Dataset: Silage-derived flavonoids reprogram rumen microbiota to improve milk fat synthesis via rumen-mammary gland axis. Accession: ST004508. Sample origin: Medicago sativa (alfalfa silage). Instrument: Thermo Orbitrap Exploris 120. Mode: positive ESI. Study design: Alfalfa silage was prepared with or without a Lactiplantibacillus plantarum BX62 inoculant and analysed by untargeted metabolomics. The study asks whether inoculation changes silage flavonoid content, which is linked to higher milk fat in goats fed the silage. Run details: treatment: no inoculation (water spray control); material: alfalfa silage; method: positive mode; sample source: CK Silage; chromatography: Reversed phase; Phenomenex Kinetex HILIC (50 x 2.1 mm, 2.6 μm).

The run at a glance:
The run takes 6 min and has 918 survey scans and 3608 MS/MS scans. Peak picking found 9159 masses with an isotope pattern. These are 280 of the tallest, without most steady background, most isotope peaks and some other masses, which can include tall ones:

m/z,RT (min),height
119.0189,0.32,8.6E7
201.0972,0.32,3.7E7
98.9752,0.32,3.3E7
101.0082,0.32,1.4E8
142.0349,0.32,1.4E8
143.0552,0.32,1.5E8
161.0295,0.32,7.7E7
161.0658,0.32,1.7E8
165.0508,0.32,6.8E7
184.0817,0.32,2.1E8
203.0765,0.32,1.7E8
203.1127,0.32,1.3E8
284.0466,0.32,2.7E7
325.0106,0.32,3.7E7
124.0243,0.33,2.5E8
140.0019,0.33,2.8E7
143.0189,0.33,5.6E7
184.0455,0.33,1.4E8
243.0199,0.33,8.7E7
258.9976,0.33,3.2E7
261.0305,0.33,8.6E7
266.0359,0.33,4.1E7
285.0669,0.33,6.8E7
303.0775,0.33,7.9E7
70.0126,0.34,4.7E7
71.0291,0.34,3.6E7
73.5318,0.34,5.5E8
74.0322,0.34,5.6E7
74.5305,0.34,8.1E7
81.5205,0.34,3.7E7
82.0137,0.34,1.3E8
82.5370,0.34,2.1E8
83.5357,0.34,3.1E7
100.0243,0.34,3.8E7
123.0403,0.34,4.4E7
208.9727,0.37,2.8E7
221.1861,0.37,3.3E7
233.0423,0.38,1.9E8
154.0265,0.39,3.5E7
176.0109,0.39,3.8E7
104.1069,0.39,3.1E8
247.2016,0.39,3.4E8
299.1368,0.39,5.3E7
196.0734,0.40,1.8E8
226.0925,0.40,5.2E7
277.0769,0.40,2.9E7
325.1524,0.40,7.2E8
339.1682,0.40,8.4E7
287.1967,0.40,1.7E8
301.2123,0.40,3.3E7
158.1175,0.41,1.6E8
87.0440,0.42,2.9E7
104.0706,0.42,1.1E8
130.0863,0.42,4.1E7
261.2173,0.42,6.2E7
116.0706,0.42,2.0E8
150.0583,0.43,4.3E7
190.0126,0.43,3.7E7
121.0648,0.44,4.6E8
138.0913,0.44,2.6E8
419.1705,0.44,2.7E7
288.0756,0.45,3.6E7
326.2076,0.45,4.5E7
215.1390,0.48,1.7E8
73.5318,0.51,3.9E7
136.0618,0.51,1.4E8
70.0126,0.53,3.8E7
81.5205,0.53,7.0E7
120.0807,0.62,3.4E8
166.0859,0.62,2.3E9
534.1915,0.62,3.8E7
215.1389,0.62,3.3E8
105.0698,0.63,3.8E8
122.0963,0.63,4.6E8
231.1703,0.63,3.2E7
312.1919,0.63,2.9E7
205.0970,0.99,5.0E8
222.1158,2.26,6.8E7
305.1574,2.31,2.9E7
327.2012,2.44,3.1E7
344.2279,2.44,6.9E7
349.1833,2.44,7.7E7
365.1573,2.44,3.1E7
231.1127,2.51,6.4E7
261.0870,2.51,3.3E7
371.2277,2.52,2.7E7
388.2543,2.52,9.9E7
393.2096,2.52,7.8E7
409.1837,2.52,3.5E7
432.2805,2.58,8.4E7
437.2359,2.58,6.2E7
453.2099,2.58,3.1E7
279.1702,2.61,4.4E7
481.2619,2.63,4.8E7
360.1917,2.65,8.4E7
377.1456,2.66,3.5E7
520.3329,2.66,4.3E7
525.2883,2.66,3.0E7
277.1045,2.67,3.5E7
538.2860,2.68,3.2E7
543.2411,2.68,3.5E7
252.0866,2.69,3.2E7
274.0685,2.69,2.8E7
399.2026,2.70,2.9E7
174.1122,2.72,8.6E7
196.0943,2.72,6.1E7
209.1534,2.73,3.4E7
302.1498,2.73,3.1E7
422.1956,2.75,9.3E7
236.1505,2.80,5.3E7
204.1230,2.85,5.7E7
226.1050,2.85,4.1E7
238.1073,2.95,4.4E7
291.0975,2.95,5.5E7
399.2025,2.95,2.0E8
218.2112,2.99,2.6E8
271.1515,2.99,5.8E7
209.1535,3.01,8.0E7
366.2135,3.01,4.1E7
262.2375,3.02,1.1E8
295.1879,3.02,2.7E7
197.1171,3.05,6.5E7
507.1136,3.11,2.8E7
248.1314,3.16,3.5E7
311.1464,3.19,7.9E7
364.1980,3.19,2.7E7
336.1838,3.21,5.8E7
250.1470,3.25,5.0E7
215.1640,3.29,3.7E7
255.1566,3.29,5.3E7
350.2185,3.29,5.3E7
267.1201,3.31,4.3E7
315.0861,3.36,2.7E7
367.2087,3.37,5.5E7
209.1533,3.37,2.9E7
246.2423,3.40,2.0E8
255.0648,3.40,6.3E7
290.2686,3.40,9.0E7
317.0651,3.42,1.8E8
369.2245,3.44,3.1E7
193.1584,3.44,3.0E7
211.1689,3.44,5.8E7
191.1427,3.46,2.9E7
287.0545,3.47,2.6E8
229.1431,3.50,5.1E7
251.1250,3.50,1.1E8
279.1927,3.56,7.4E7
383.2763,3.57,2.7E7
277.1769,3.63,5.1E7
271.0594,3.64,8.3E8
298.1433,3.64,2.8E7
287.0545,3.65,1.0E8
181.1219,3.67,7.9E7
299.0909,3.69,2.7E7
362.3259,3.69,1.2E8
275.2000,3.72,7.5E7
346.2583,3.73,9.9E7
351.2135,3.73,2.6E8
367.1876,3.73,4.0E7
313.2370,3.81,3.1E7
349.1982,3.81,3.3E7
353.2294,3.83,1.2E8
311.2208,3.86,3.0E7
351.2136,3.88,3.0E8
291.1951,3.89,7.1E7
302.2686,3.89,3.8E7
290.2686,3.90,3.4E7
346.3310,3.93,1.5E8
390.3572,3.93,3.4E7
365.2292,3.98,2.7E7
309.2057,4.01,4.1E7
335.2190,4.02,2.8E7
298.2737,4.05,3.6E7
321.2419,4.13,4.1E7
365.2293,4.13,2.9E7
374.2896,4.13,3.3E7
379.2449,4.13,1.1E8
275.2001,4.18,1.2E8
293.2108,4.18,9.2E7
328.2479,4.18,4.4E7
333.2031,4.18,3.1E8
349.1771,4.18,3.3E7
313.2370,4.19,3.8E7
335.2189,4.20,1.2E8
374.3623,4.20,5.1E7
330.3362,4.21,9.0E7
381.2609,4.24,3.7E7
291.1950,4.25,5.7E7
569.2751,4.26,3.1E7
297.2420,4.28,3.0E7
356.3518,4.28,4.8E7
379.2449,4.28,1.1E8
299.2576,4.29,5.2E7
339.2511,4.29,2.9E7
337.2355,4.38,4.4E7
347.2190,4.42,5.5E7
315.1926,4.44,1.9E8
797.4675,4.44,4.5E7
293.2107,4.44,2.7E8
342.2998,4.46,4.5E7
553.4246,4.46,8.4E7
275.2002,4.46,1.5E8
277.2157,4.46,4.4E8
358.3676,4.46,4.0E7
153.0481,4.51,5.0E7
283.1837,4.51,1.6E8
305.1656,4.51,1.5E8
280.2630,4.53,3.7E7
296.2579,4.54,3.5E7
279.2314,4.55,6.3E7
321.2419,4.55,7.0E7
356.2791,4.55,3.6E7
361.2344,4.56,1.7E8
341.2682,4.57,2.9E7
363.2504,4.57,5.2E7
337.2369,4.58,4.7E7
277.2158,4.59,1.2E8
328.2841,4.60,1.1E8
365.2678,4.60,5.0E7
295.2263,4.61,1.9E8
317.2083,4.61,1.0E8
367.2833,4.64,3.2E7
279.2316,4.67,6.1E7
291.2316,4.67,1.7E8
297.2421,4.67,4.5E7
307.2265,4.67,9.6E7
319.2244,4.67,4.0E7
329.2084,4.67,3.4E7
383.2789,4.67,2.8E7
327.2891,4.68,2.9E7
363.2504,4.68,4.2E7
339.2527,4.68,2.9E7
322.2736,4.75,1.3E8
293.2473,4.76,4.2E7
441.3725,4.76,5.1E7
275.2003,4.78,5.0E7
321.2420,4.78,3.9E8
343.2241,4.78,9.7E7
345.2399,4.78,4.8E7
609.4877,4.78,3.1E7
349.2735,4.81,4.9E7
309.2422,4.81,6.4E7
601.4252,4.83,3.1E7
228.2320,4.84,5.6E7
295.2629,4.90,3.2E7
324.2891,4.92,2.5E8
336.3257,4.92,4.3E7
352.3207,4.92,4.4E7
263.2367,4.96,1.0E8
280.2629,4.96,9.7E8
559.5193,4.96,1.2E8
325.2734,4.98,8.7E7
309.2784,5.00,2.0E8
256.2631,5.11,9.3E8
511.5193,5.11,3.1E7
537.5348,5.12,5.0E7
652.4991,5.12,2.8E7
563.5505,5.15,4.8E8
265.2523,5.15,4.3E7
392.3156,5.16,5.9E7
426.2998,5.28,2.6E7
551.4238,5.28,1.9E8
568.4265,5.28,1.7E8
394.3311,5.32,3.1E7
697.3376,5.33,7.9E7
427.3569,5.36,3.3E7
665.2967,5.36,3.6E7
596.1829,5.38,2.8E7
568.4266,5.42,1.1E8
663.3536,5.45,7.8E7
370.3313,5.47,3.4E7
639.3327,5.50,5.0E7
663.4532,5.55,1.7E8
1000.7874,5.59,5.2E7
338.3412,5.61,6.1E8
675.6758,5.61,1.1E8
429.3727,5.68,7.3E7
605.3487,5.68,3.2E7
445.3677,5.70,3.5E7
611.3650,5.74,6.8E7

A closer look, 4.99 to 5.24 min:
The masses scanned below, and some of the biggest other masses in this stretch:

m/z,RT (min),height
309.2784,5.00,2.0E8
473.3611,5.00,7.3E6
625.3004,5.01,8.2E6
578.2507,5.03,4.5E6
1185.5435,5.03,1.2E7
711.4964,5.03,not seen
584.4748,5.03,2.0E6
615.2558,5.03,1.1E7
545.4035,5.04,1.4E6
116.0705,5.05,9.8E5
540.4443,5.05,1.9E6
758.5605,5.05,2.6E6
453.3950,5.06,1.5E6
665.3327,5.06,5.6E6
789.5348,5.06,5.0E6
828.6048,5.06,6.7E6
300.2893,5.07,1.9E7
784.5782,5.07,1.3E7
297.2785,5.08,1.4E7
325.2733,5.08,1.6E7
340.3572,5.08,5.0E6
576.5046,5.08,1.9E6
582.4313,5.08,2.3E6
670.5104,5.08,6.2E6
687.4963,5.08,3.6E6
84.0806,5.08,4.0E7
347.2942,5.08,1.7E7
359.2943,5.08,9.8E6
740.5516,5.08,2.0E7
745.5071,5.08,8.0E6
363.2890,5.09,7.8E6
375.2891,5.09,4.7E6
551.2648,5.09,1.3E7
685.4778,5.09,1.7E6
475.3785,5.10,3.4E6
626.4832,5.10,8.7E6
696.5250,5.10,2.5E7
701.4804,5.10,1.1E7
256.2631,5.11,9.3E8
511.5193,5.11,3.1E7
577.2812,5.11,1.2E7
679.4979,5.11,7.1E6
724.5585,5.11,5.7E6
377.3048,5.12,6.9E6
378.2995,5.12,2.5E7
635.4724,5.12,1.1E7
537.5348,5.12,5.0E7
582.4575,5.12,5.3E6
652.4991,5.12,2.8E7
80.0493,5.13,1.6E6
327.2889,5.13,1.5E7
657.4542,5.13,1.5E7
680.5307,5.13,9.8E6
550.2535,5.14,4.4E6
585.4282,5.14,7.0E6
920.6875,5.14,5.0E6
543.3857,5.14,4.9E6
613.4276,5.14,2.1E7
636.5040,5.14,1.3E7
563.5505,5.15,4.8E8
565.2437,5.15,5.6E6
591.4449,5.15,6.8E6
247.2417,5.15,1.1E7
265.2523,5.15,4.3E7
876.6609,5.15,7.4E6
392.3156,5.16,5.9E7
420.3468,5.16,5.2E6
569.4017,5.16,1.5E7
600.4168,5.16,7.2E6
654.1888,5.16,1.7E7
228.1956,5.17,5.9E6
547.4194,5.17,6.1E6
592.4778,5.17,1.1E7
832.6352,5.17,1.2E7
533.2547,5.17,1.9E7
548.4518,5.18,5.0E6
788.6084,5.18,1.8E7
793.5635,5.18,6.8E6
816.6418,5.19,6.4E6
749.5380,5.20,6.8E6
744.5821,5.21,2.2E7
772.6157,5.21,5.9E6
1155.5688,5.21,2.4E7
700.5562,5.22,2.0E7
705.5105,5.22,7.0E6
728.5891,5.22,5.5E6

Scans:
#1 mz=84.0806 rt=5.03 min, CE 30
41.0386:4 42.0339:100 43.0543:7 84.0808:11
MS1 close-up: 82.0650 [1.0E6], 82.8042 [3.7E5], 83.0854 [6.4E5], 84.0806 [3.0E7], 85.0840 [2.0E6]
Likely formula C5H9N ([M+H]+, ion C5H10N+). Class: Organonitrogen compounds.
Annotated peaks: m/z 42.0339 C2H4N+ | m/z 43.0543 C3H7+ | m/z 84.0808 precursor
Candidates for C5H9N [M+H]+, with the chance of each: Isovaleronitrile, CC(C)CC#N: 32% | not listed: 68%

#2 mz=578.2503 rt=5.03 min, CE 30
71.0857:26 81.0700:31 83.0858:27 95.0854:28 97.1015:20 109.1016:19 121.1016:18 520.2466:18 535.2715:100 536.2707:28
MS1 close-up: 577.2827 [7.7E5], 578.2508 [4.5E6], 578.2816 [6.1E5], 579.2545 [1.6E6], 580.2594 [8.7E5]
Small ions: 121.1016 C9H13+, 109.1016 C8H13+, 97.1015 C7H13+, 95.0854 C7H11+, 83.0858 C6H11+, 81.0700 C6H9+, 71.0857 C5H11+.

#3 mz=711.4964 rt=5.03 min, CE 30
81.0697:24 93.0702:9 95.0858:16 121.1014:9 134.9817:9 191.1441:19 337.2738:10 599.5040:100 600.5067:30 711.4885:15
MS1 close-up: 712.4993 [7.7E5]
Tentatively CCCCCC=CCC=CCCCCCCCC(=O)OCC(COP(=O)(O)OC)OC(=O)CCCCCCCC=CCC=CCCCCC or a related isomer (C40H71O8P, [M+H]+).
Annotated peaks: m/z 81.0697 C6H9+ | m/z 93.0702 C7H9+ | m/z 95.0858 C7H11+ | m/z 121.1014 C9H13+ | m/z 337.2738 C21H37O3+ | m/z 599.5040 C39H67O4+ | m/z 711.4885 precursor
Candidates for C40H71O8P [M+H]+, with the chance of each: CCCCCC=CCC=CCCCCCCCC(=O)OCC(COP(=O)(O)OC)OC(=O)CCCCCCCC=CCC=CCCCCC: 32% | CCC=CCC=CCC=CCCCCCCCCCC(=O)OC(COC(=O)CCCCCCCC=CCCCCCC)COP(=O)(O)OC: 7% | CCCCC=CCC=CCCCCCCCC(=O)OCC(COP(=O)(O)OC)OC(=O)CCCCCCCC=CCC=CCCCCCC: 3% | CCCCC=CCCCCCCCC(=O)OCC(COP(=O)(O)OC)OC(=O)CCCCCCCCC=CCC=CCC=CCCCCC: 3% | not listed: 55%

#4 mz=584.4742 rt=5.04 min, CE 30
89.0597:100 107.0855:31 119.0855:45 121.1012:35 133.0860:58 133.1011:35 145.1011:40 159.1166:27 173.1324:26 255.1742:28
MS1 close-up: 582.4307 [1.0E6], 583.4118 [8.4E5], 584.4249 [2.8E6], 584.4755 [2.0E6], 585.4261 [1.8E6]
Small ions: 173.1324 C13H17+, 159.1166 C12H15+, 145.1011 C11H13+, 133.1011 C10H13+, 133.0860 C6H13O3+, 121.1012 C9H13+, 119.0855 C9H11+, 107.0855 C8H11+, 89.0597 C4H9O2+. The spectrum may be mixed.

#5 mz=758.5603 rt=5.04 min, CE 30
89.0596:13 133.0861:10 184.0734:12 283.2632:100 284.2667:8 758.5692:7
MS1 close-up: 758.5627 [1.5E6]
[M+NH4]+ of C38H76O13; probably CCCCCCCCCCCCCCCC(=O)OCCOCCOCCOCCOCCOCCOCCOCCOCCOCCOCCO or a near isomer.
Annotated peaks: m/z 89.0596 C4H9O2+ | m/z 133.0861 C6H13O3+ | m/z 283.2632 C18H35O2+ | m/z 758.5692 precursor

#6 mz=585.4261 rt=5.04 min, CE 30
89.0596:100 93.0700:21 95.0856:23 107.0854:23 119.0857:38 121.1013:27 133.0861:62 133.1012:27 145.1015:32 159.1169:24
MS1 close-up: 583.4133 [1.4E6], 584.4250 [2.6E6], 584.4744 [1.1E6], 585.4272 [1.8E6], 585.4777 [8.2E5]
Small ions: 159.1169 C12H15+, 145.1015 C11H13+, 133.1012 C10H13+, 133.0861 C6H13O3+, 121.1013 C9H13+, 119.0857 C9H11+, 107.0854 C8H11+, 95.0856 C7H11+, 93.0700 C7H9+, 89.0596 C4H9O2+.

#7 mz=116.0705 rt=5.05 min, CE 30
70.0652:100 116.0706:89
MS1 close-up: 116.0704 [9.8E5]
Likely formula C5H9NO2 ([M+H]+, ion C5H10NO2+). Class: Carboxylic acids and derivatives.
Annotated peaks: m/z 70.0652 C4H8N+ | m/z 116.0706 precursor
Candidates for C5H9NO2 [M+H]+, with the chance of each: Proline, O=C(O)C1CCCN1: 34% | 2-amino-3-methylbut-3-enoic acid, C=C(C)C(N)C(=O)O: 5% | Allylglycine, C=CCC(N)C(=O)O: 4% | not listed: 57%

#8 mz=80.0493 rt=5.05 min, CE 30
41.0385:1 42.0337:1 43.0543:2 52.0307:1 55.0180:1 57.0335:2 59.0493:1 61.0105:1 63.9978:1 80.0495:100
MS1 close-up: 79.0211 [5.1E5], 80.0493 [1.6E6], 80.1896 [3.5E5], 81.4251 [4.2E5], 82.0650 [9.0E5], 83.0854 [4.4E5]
Best ion formula, uncertain: C5H6N+.

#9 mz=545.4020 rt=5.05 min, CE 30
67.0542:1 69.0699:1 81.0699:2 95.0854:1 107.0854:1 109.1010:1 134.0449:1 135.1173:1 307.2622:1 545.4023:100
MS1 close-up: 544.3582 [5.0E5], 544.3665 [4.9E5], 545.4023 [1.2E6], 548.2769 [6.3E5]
Tentatively CCCCCCCCCCCCCCOCCOCCOCCOCCOCCOCCOCCO or a related isomer (C28H58O8, [M+Na]+). Class: Organooxygen compounds. This ion alone may not settle the call.
Annotated peaks: m/z 67.0542 C5H7+ | m/z 69.0699 C5H9+ | m/z 81.0699 C6H9+ | m/z 95.0854 C7H11+ | m/z 107.0854 C8H11+ | m/z 109.1010 C8H13+ | m/z 135.1173 C10H15+ | m/z 545.4023 precursor

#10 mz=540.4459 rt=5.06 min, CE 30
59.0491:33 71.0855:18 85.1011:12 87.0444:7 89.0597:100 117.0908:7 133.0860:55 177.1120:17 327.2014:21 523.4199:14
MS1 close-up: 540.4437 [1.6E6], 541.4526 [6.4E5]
Tentatively CCCCCCCCCCCCCCOCCOCCOCCOCCOCCOCCOCCO or a related isomer (C28H58O8, [M+NH4]+). Class: Organooxygen compounds.
Annotated peaks: m/z 59.0491 C3H7O+ | m/z 71.0855 C5H11+ | m/z 85.1011 C6H13+ | m/z 87.0444 C4H7O2+ | m/z 117.0908 C6H13O2+ | m/z 327.2014 C14H31O8+ | m/z 523.4199 C28H59O8+
Candidates for C28H58O8 [M+NH4]+, with the chance of each: CCCCCCCCCCCCCCOCCOCCOCCOCCOCCOCCOCCO: 41% | not listed: 59%

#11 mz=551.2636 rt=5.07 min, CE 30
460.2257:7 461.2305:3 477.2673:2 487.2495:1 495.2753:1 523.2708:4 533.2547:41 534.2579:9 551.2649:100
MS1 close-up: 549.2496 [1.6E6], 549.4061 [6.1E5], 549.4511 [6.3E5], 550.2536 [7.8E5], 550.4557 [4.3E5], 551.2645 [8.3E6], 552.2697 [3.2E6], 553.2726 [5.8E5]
Likely formula C33H34N4O4 ([M+H]+, ion C33H35N4O4+). Class: Tetrapyrroles and derivatives. A better scan would help confirm this.
Annotated peaks: m/z 523.2708 C32H35N4O3+ | m/z 533.2547 C33H33N4O3+ | m/z 551.2649 precursor

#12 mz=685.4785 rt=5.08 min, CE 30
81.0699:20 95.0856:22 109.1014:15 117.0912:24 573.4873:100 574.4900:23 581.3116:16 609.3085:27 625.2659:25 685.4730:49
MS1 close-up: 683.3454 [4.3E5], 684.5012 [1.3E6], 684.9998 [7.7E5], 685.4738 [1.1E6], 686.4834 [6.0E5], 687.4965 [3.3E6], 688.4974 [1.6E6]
Tentatively CCC=CCC=CCC=CCCCCCCCC(=O)OC(COC(=O)CCCCCCCCCCCCCCC)COP(=O)(O)OC or a related isomer (C38H69O8P, [M+H]+). Class: Glycerophospholipids.
Annotated peaks: m/z 81.0699 C6H9+ | m/z 95.0856 C7H11+ | m/z 109.1014 C8H13+ | m/z 117.0912 C6H13O2+ | m/z 573.4873 C37H65O4+ | m/z 685.4730 precursor

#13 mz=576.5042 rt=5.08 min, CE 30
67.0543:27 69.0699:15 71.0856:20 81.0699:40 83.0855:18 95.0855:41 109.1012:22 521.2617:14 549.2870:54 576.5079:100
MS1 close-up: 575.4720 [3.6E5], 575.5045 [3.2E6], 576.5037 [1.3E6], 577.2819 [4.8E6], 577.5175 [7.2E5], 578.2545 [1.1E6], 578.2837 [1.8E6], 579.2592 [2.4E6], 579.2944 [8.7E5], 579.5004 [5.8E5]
Best ion formula, uncertain: C37H67O4+. The selected precursor is its M+1 isotope peak. The spectrum may be mixed.

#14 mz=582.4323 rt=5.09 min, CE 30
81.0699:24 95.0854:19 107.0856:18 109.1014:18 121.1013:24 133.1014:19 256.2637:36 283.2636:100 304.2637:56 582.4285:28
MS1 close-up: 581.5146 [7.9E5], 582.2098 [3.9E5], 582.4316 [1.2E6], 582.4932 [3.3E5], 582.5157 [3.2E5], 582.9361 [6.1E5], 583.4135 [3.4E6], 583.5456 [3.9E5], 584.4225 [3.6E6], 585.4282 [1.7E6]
Best ion formula, uncertain: C40H56NO2+. This ion alone may not settle the call. The spectrum may be mixed.
Annotated peaks: m/z 81.0699 C6H9+ | m/z 95.0854 C7H11+ | m/z 107.0856 C8H11+ | m/z 109.1014 C8H13+ | m/z 121.1013 C9H13+ | m/z 133.1014 C10H13+ | m/z 256.2637 C16H34NO+ | m/z 283.2636 C18H35O2+ | m/z 304.2637 C20H34NO+ | m/z 582.4285 precursor

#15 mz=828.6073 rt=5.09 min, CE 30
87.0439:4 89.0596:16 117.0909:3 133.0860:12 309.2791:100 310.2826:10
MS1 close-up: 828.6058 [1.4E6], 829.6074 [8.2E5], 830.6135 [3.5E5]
Tentatively CCCCCCCCC=CCCCCCCCC(=O)OCCOCCOCCOCCOCCOCCOCCOCCOCCOCCOCCOCCO or a related isomer (C42H82O14, [M+NH4]+).
Annotated peaks: m/z 89.0596 C4H9O2+ | m/z 133.0860 C6H13O3+ | m/z 309.2791 C20H37O2+

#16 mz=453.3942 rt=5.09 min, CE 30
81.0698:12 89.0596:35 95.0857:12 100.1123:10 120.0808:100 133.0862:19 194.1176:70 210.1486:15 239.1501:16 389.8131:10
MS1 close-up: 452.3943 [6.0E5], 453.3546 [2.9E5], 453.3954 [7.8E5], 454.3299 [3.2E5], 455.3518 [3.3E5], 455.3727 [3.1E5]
Small ions: 133.0862 C6H13O3+, 120.0808 C8H10N+, 100.1123 C6H14N+, 95.0857 C7H11+, 89.0596 C4H9O2+, 81.0698 C6H9+.

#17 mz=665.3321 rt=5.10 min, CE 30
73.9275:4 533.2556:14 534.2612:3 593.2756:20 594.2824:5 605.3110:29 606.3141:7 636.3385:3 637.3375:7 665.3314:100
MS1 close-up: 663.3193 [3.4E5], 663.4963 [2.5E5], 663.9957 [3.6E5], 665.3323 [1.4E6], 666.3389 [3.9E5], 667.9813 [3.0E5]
Best ion formula, uncertain: C39H45N4O6+.
Annotated peaks: m/z 533.2556 C33H33N4O3+ | m/z 593.2756 C35H37N4O5+ | m/z 594.2824 C37H40NO6+ | m/z 605.3110 C37H41N4O4+ | m/z 637.3375 C38H45N4O5+ | m/z 665.3314 precursor
Candidates for C39H44N4O6 [M+H]+, with the chance of each: CC=CCOC(=O)CCC1C2=C3c4[nH]c(c(C)c4C(=O)C3C(=O)OC)C=c3[nH]c(c(C=O)c3CC)=Cc3[nH]c(c(C)c3CC)C=C(N2)C1C: 13% | C=CC1=C2C=c3[nH]c(c(CC)c3C)=Cc3[nH]c4c(c3C)C(=O)C(C(=O)OC)C4=C3NC(=CC(=C1C)[NH+]2[O-])C(C)C3CCC(=O)OCC=CC: 7% | C=Cc1c2[nH]c(c1C)C=C1NC(=C3C4=C(C(=O)C3C(=O)OC)C(C)=C(C=c3[nH]c(c(C)c3CC)=C2)[NH+]4[O-])C(CCC(=O)OCC=CC)C1C: 6% | C=Cc1c2[nH]c(c1C)C=C1C(C)C(CCC(=O)OCC=CC)C(=C3c4[nH]c(c(C)c4C(=O)C3C(=O)OC)C=c3[nH]c(c(C)c3CC)=C2)[NH+]1[O-]: 4% | not listed: 70%

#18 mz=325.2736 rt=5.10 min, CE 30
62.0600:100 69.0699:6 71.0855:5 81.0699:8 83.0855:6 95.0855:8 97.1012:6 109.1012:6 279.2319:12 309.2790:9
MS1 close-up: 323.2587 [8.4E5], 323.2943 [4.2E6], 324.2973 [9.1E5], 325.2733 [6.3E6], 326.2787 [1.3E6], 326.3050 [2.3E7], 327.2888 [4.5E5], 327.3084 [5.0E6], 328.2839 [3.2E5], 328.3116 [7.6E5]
Best ion formula, uncertain: C20H37O3+. Much of the strong signal is not assigned to this ion.

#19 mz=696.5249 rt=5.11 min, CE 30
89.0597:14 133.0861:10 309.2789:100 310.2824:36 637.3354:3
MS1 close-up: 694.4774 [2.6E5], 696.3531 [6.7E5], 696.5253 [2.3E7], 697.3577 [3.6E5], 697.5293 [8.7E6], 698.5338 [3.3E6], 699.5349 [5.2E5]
Tentatively CCCCCCCCC=CCCCCCCCC(=O)OCCOCCOCCOCCOCCOCCOCCOCCOCCO or a related isomer (C36H70O11, [M+NH4]+). Class: Fatty Acyls.
Annotated peaks: m/z 89.0597 C4H9O2+ | m/z 133.0861 C6H13O3+ | m/z 309.2789 C20H37O2+

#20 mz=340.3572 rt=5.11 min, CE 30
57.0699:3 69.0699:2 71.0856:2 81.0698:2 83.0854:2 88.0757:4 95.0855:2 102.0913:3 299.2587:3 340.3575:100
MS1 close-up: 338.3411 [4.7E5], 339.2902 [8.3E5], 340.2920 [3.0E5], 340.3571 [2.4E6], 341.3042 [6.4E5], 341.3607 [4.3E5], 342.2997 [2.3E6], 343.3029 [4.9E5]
Tentatively Docosanamide, CCCCCCCCCCCCCCCCCCCCCC(N)=O or a related isomer (C22H45NO, [M+H]+). Class: Fatty Acyls.
Annotated peaks: m/z 57.0699 C4H9+ | m/z 69.0699 C5H9+ | m/z 71.0856 C5H11+ | m/z 81.0698 C6H9+ | m/z 83.0854 C6H11+ | m/z 88.0757 C4H10NO+ | m/z 95.0855 C7H11+ | m/z 102.0913 C5H12NO+ | m/z 340.3575 precursor

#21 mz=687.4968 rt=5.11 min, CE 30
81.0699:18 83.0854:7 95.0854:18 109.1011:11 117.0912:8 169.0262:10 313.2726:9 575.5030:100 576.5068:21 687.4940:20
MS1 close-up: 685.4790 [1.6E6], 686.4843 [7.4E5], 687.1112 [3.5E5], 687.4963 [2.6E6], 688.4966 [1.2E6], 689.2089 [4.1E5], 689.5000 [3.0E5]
Likely formula C38H71O8P ([M+H]+, ion C38H72O8P+). Class: Glycerophospholipids.
Annotated peaks: m/z 81.0699 C6H9+ | m/z 83.0854 C6H11+ | m/z 95.0854 C7H11+ | m/z 109.1011 C8H13+ | m/z 117.0912 C6H13O2+ | m/z 169.0262 C4H10O5P+ | m/z 313.2726 C19H37O3+ | m/z 575.5030 C37H67O4+ | m/z 687.4940 precursor
Candidates for C38H71O8P [M+H]+, with the chance of each: CCCCCC=CCC=CCCCCCCCC(=O)OC(COC(=O)CCCCCCCCCCCCCCC)COP(=O)(O)OC: 21% | CCCCCCCC=CCCCCCCCC(=O)OCC(COP(=O)(O)OC)OC(=O)CCCCCCCC=CCCCCCCC: 5% | not listed: 74%

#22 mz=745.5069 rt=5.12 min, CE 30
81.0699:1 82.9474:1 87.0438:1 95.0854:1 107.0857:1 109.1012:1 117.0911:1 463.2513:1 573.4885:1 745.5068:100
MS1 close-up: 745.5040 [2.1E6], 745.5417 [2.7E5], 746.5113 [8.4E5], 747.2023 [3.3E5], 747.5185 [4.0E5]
Likely formula C38H74O12 ([M+Na]+, ion C38H74NaO12+). This ion alone may not settle the call.
Annotated peaks: m/z 81.0699 C6H9+ | m/z 87.0438 C4H7O2+ | m/z 95.0854 C7H11+ | m/z 107.0857 C8H11+ | m/z 109.1012 C8H13+ | m/z 117.0911 C6H13O2+ | m/z 463.2513 C20H40NaO10+ | m/z 573.4885 C37H65O4+ | m/z 745.5068 precursor

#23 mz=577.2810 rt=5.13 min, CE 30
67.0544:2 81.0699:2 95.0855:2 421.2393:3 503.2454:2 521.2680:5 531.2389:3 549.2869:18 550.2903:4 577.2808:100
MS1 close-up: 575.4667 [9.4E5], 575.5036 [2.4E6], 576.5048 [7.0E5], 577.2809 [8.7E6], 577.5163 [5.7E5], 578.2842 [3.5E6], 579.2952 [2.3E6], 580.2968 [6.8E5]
Losses from the precursor: CO to 549.2869, C2H6O to 531.2389. Small ions: 95.0855 C7H11+, 81.0699 C6H9+, 67.0544 C5H7+.

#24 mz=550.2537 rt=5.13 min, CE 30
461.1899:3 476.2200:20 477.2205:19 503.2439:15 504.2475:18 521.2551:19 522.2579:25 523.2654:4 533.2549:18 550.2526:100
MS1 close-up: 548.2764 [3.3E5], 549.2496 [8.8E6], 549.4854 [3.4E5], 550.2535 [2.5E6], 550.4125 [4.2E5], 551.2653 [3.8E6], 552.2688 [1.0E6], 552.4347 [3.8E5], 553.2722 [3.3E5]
Losses from the precursor: CO to 522.2579, CH2O2 to 504.2475.

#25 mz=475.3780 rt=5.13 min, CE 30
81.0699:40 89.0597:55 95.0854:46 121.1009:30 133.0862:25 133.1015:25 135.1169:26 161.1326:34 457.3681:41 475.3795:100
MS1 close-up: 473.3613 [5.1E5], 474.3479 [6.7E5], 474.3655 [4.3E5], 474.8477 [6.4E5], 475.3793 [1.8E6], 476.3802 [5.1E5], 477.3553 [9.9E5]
Best ion formula, uncertain: C30H51O4+. Possibly formed in the source.
Annotated peaks: m/z 81.0699 C6H9+ | m/z 95.0854 C7H11+ | m/z 121.1009 C9H13+ | m/z 133.1015 C10H13+ | m/z 135.1169 C10H15+ | m/z 161.1326 C12H17+ | m/z 457.3681 C30H49O3+ | m/z 475.3795 precursor

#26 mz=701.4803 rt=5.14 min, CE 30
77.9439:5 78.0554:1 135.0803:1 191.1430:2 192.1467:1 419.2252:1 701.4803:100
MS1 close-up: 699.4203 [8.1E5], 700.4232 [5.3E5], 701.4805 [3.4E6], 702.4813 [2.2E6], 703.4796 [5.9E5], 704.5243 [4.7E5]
Elutes with scan 19, and together they fit one molecule, C36H70O11, as [M+NH4]+ there and [M+Na]+ here. That would make the ion C36H70NaO11+.

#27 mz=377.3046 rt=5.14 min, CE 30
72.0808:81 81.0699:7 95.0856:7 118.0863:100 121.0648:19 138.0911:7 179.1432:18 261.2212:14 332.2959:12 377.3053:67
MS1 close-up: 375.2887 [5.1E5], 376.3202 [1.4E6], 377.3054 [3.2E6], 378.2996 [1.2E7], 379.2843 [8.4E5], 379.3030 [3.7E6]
The ion is C24H41O3+. A better scan would help confirm this. Much of the strong signal is not assigned to this ion.

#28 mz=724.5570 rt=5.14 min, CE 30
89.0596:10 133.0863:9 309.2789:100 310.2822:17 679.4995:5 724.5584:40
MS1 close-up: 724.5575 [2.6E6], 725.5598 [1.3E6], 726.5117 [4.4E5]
Likely formula C38H74O11 ([M+NH4]+, ion C38H78NO11+).
Annotated peaks: m/z 309.2789 C20H37O2+ | m/z 679.4995 C36H71O11+ | m/z 724.5584 precursor
Candidates for C38H74O11 [M+NH4]+, with the chance of each: CCCCCCCCC=CCCCCCCCC(=O)OCCOCCOCCOCCOCCOCCOCCOCCOCCOCC (in silico): 18% | not listed: 82%

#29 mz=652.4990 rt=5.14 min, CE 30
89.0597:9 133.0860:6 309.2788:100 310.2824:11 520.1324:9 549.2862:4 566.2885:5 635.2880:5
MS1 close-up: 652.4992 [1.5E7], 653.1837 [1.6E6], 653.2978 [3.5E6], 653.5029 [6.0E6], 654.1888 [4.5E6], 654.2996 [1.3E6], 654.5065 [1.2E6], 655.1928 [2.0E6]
Tentatively CCCCCCCCC=CCCCCCCCC(=O)OCCOCCOCCOCCOCCOCCOCCOCCO or a related isomer (C34H66O10, [M+NH4]+). Class: Fatty Acyls. This ion alone may not settle the call.
Annotated peaks: m/z 309.2788 C20H37O2+

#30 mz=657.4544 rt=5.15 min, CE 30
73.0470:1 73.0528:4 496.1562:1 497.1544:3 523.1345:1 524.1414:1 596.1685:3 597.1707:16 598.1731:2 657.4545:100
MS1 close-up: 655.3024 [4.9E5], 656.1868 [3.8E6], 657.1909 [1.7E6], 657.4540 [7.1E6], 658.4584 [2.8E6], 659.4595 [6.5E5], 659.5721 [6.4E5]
Elutes with scan 29, and the two masses fit one molecule, C34H66O10, as [M+NH4]+ there and [M+Na]+ here. The ion is then C34H66NaO10+.

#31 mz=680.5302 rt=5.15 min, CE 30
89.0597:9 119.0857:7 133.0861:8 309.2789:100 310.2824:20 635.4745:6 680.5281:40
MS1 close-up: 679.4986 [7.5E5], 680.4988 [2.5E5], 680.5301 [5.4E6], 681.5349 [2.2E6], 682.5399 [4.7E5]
Likely formula C36H70O10 ([M+NH4]+, ion C36H74NO10+).
Annotated peaks: m/z 119.0857 C9H11+ | m/z 309.2789 C20H37O2+ | m/z 635.4745 C34H67O10+ | m/z 680.5281 precursor
Candidates for C36H70O10 [M+NH4]+, with the chance of each: CCCCCCCCC=CCCCCCCCC(=O)OCCOCCOCCOCCOCCOCCOCCOCCOCC (in silico): 20% | not listed: 80%

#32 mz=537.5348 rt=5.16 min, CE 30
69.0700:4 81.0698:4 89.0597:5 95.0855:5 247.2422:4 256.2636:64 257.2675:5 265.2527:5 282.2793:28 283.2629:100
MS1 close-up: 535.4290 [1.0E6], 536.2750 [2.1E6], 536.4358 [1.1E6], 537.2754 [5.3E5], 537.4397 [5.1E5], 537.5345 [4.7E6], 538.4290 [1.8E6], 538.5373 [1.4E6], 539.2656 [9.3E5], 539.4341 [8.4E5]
Best ion formula, uncertain: C34H69N2O2+.
Annotated peaks: m/z 69.0700 C5H9+ | m/z 95.0855 C7H11+ | m/z 256.2636 C16H34NO+ | m/z 265.2527 C18H33O+ | m/z 282.2793 C18H36NO+ | m/z 283.2629 C18H35O2+

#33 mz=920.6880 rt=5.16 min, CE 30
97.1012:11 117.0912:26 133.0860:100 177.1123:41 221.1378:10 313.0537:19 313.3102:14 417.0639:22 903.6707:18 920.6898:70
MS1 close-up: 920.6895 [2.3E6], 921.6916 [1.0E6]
Tentatively CCCCCCCCCCCCCCCCOCCOCCOCCOCCOCCOCCOCCOCCOCCOCCOCCOCCOCCOCCOCCO or a related isomer (C46H94O16, [M+NH4]+). Class: Organooxygen compounds.
Annotated peaks: m/z 97.1012 C7H13+ | m/z 117.0912 C6H13O2+ | m/z 133.0860 C6H13O3+ | m/z 177.1123 C8H17O4+ | m/z 221.1378 C10H21O5+ | m/z 313.3102 C20H41O2+ | m/z 920.6898 precursor
Candidates for C46H94O16 [M+NH4]+, with the chance of each: CCCCCCCCCCCCCCCCOCCOCCOCCOCCOCCOCCOCCOCCOCCOCCOCCOCCOCCOCCOCCO: 33% | not listed: 67%

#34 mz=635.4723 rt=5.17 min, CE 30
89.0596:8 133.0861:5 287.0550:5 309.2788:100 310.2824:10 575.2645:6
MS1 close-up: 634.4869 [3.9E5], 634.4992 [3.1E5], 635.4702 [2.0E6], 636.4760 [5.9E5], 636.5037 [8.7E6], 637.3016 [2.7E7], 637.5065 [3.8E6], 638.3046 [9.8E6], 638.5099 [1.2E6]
Elutes with scan 29, and the two masses fit one molecule, C34H66O10, as [M+NH4]+ there and [M+H]+ here. Tentatively CCCCCCCCC=CCCCCCCCC(=O)OCCOCCOCCOCCOCCOCCOCCOCCO or a related isomer (C34H66O10, [M+H]+). Class: Fatty Acyls.
Annotated peaks: m/z 309.2788 C20H37O2+

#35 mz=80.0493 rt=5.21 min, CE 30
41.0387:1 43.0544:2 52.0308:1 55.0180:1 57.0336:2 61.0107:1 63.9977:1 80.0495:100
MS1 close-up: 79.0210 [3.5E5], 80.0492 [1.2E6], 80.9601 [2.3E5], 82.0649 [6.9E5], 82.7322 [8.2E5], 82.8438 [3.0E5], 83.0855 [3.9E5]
Best ion formula, uncertain: C5H6N+.

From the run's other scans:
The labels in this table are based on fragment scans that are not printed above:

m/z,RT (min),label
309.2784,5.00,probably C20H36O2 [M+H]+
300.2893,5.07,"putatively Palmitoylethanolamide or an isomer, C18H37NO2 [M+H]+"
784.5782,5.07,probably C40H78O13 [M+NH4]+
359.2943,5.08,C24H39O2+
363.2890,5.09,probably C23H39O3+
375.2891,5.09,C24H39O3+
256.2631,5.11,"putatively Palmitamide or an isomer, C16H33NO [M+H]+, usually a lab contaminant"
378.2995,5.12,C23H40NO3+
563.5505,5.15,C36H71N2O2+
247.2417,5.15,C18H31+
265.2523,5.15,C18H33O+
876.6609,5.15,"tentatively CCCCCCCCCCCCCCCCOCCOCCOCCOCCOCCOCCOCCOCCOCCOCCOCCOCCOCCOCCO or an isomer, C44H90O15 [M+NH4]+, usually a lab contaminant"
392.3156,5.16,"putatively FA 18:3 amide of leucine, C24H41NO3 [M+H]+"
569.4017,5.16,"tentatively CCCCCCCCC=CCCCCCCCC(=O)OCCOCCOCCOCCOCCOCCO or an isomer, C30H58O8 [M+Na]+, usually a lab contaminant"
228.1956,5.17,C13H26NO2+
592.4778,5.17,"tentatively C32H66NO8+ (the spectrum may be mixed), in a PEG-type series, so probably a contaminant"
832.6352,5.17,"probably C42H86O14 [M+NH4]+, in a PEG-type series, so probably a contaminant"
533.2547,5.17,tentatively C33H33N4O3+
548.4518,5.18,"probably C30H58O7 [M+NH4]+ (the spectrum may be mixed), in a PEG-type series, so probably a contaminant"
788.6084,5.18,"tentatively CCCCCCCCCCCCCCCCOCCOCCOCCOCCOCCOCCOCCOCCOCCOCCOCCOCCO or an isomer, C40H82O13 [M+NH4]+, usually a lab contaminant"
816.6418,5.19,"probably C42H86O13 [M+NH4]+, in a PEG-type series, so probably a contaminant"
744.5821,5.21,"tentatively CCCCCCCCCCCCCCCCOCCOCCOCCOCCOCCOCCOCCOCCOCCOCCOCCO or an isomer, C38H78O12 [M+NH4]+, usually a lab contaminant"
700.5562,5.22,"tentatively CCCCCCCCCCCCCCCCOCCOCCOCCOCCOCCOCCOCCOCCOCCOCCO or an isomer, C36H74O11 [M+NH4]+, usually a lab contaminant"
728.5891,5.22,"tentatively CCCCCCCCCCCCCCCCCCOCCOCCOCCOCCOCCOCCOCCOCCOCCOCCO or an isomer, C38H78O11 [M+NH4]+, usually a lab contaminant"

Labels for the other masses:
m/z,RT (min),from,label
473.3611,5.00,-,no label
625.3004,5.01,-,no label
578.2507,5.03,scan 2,no label
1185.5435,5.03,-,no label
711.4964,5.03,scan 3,"tentatively CCCCCC=CCC=CCCCCCCCC(=O)OCC(COP(=O)(O)OC)OC(=O)CCCCCCCC=CCC=CCCCCC or an isomer, C40H71O8P [M+H]+ (not in the survey scan, so doubtful)"
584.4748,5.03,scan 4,no label
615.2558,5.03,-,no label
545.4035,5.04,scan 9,"tentatively CCCCCCCCCCCCCCOCCOCCOCCOCCOCCOCCOCCO or an isomer, C28H58O8 [M+Na]+, usually a lab contaminant"
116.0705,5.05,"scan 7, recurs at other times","probably C5H9NO2 [M+H]+ (perhaps background, or a peak's tail)"
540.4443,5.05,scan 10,"tentatively CCCCCCCCCCCCCCOCCOCCOCCOCCOCCOCCOCCO or an isomer, C28H58O8 [M+NH4]+, usually a lab contaminant"
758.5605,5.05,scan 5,"likely CCCCCCCCCCCCCCCC(=O)OCCOCCOCCOCCOCCOCCOCCOCCOCCOCCOCCO or an isomer, C38H76O13 [M+NH4]+, usually a lab contaminant"
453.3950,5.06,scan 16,no label
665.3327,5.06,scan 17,tentatively C39H45N4O6+
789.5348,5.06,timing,probably [M+Na]+ of the molecule that gives 784.5782 (C40H78O13)
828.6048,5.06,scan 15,"tentatively CCCCCCCCC=CCCCCCCCC(=O)OCCOCCOCCOCCOCCOCCOCCOCCOCCOCCOCCOCCO or an isomer, C42H82O14 [M+NH4]+, usually a lab contaminant"
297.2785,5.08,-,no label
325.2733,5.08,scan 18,tentatively C20H37O3+ (the spectrum may be mixed)
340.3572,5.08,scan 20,"tentatively Docosanamide or an isomer, C22H45NO [M+H]+, usually a lab contaminant"
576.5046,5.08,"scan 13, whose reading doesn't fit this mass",no label
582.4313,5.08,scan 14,tentatively C40H56NO2+ (the spectrum may be mixed)
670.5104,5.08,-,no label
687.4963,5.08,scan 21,probably C38H71O8P [M+H]+
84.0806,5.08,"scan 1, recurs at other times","probably C5H9N [M+H]+ (perhaps background, or a peak's tail)"
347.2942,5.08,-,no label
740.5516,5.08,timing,"probably [M+NH4]+ of the molecule that gives 745.5071 (C38H74O12), in a PEG-type series, so probably a contaminant"
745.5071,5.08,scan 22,"probably C38H74O12 [M+Na]+, in a PEG-type series, so probably a contaminant"
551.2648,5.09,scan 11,probably C33H34N4O4 [M+H]+
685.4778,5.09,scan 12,"tentatively CCC=CCC=CCC=CCCCCCCCC(=O)OC(COC(=O)CCCCCCCCCCCCCCC)COP(=O)(O)OC or an isomer, C38H69O8P [M+H]+"
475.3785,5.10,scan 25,tentatively C30H51O4+
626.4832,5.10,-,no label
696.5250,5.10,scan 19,"tentatively CCCCCCCCC=CCCCCCCCC(=O)OCCOCCOCCOCCOCCOCCOCCOCCOCCO or an isomer, C36H70O11 [M+NH4]+, usually a lab contaminant"
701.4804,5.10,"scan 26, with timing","probably [M+Na]+ of the molecule that gives 696.5250 (C36H70O11), usually a lab contaminant"
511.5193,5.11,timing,"probably [2M+H]+ of the molecule that gives 256.2631 (putatively Palmitamide or an isomer), usually a lab contaminant"
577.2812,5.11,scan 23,no label
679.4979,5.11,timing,"probably [M+H]+ of the molecule that gives 696.5250 (C36H70O11), usually a lab contaminant"
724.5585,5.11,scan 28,"probably C38H74O11 [M+NH4]+, in a PEG-type series, so probably a contaminant"
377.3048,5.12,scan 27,probably C24H41O3+ (the spectrum may be mixed)
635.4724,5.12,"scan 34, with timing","probably [M+H]+ of the molecule that gives 652.4991 (C34H66O10), usually a lab contaminant"
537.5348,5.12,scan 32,tentatively C34H69N2O2+
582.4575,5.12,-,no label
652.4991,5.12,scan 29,"tentatively CCCCCCCCC=CCCCCCCCC(=O)OCCOCCOCCOCCOCCOCCOCCOCCO or an isomer, C34H66O10 [M+NH4]+, usually a lab contaminant"
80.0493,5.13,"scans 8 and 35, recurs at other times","tentatively C5H6N+ (perhaps background, or a peak's tail)"
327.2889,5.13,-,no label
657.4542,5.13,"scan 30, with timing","probably [M+Na]+ of the molecule that gives 652.4991 (C34H66O10), usually a lab contaminant"
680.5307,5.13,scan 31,"probably C36H70O10 [M+NH4]+, in a PEG-type series, so probably a contaminant"
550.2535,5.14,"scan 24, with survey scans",probably an isotope peak of 549.2495
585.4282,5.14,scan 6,no label
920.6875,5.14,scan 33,"tentatively CCCCCCCCCCCCCCCCOCCOCCOCCOCCOCCOCCOCCOCCOCCOCCOCCOCCOCCOCCOCCO or an isomer, C46H94O16 [M+NH4]+, usually a lab contaminant"
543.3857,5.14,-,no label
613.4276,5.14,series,"likely an ethoxylated polymer, in a series with steps of C2H4O"
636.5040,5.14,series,"likely an ethoxylated polymer, in a series with steps of C2H4O"
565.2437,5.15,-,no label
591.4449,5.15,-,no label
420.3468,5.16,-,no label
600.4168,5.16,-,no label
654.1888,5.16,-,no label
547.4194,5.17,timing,"probably [M+H]+ of the molecule that gives 569.4017 (tentatively CCCCCCCCC=CCCCCCCCC(=O)OCCOCCOCCOCCOCCOCCO or an isomer), usually a lab contaminant"
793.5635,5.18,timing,"probably [M+Na]+ of the molecule that gives 788.6084 (C40H82O13), usually a lab contaminant"
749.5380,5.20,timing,"probably [M+Na]+ of the molecule that gives 744.5821 (C38H78O12), usually a lab contaminant"
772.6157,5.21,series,"likely an ethoxylated polymer, in a series with steps of C2H4O"
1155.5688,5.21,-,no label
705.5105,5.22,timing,"probably [M+Na]+ of the molecule that gives 700.5562 (C36H74O11), usually a lab contaminant"

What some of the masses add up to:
- At 5.07 min, 2 masses probably come from one molecule, C40H78O13: 784.5782 [M+NH4]+ and 789.5348 [M+Na]+.
- At 5.08 min, 2 masses probably come from one molecule, C38H74O12, in a PEG-type series, so probably a contaminant: 745.5071 [M+Na]+ and 740.5516 [M+NH4]+.
- At 5.10 min, 3 masses probably come from one molecule, tentatively CCCCCCCCC=CCCCCCCCC(=O)OCCOCCOCCOCCOCCOCCOCCOCCOCCO or an isomer (C36H70O11), usually a lab contaminant: 696.5250 [M+NH4]+, 679.4979 [M+H]+ and 701.4804 [M+Na]+.
- At 5.11 min, 2 masses probably come from one molecule, putatively Palmitamide or an isomer (C16H33NO), usually a lab contaminant: 256.2631 [M+H]+ and 511.5193 [2M+H]+.
- At 5.12 min, 3 masses probably come from one molecule, tentatively CCCCCCCCC=CCCCCCCCC(=O)OCCOCCOCCOCCOCCOCCOCCOCCO or an isomer (C34H66O10), usually a lab contaminant: 652.4991 [M+NH4]+, 635.4724 [M+H]+ and 657.4542 [M+Na]+.
- At 5.16 min, 2 masses probably come from one molecule, tentatively CCCCCCCCC=CCCCCCCCC(=O)OCCOCCOCCOCCOCCOCCO or an isomer (C30H58O8), usually a lab contaminant: 569.4017 [M+Na]+ and 547.4194 [M+H]+.
- At 5.18 min, 2 masses probably come from one molecule, tentatively CCCCCCCCCCCCCCCCOCCOCCOCCOCCOCCOCCOCCOCCOCCOCCOCCOCCO or an isomer (C40H82O13), usually a lab contaminant: 788.6084 [M+NH4]+ and 793.5635 [M+Na]+.
- At 5.21 min, 2 masses probably come from one molecule, tentatively CCCCCCCCCCCCCCCCOCCOCCOCCOCCOCCOCCOCCOCCOCCOCCOCCO or an isomer (C38H78O12), usually a lab contaminant: 744.5821 [M+NH4]+ and 749.5380 [M+Na]+.
- At 5.22 min, 2 masses probably come from one molecule, tentatively CCCCCCCCCCCCCCCCOCCOCCOCCOCCOCCOCCOCCOCCOCCOCCO or an isomer (C36H74O11), usually a lab contaminant: 700.5562 [M+NH4]+ and 705.5105 [M+Na]+.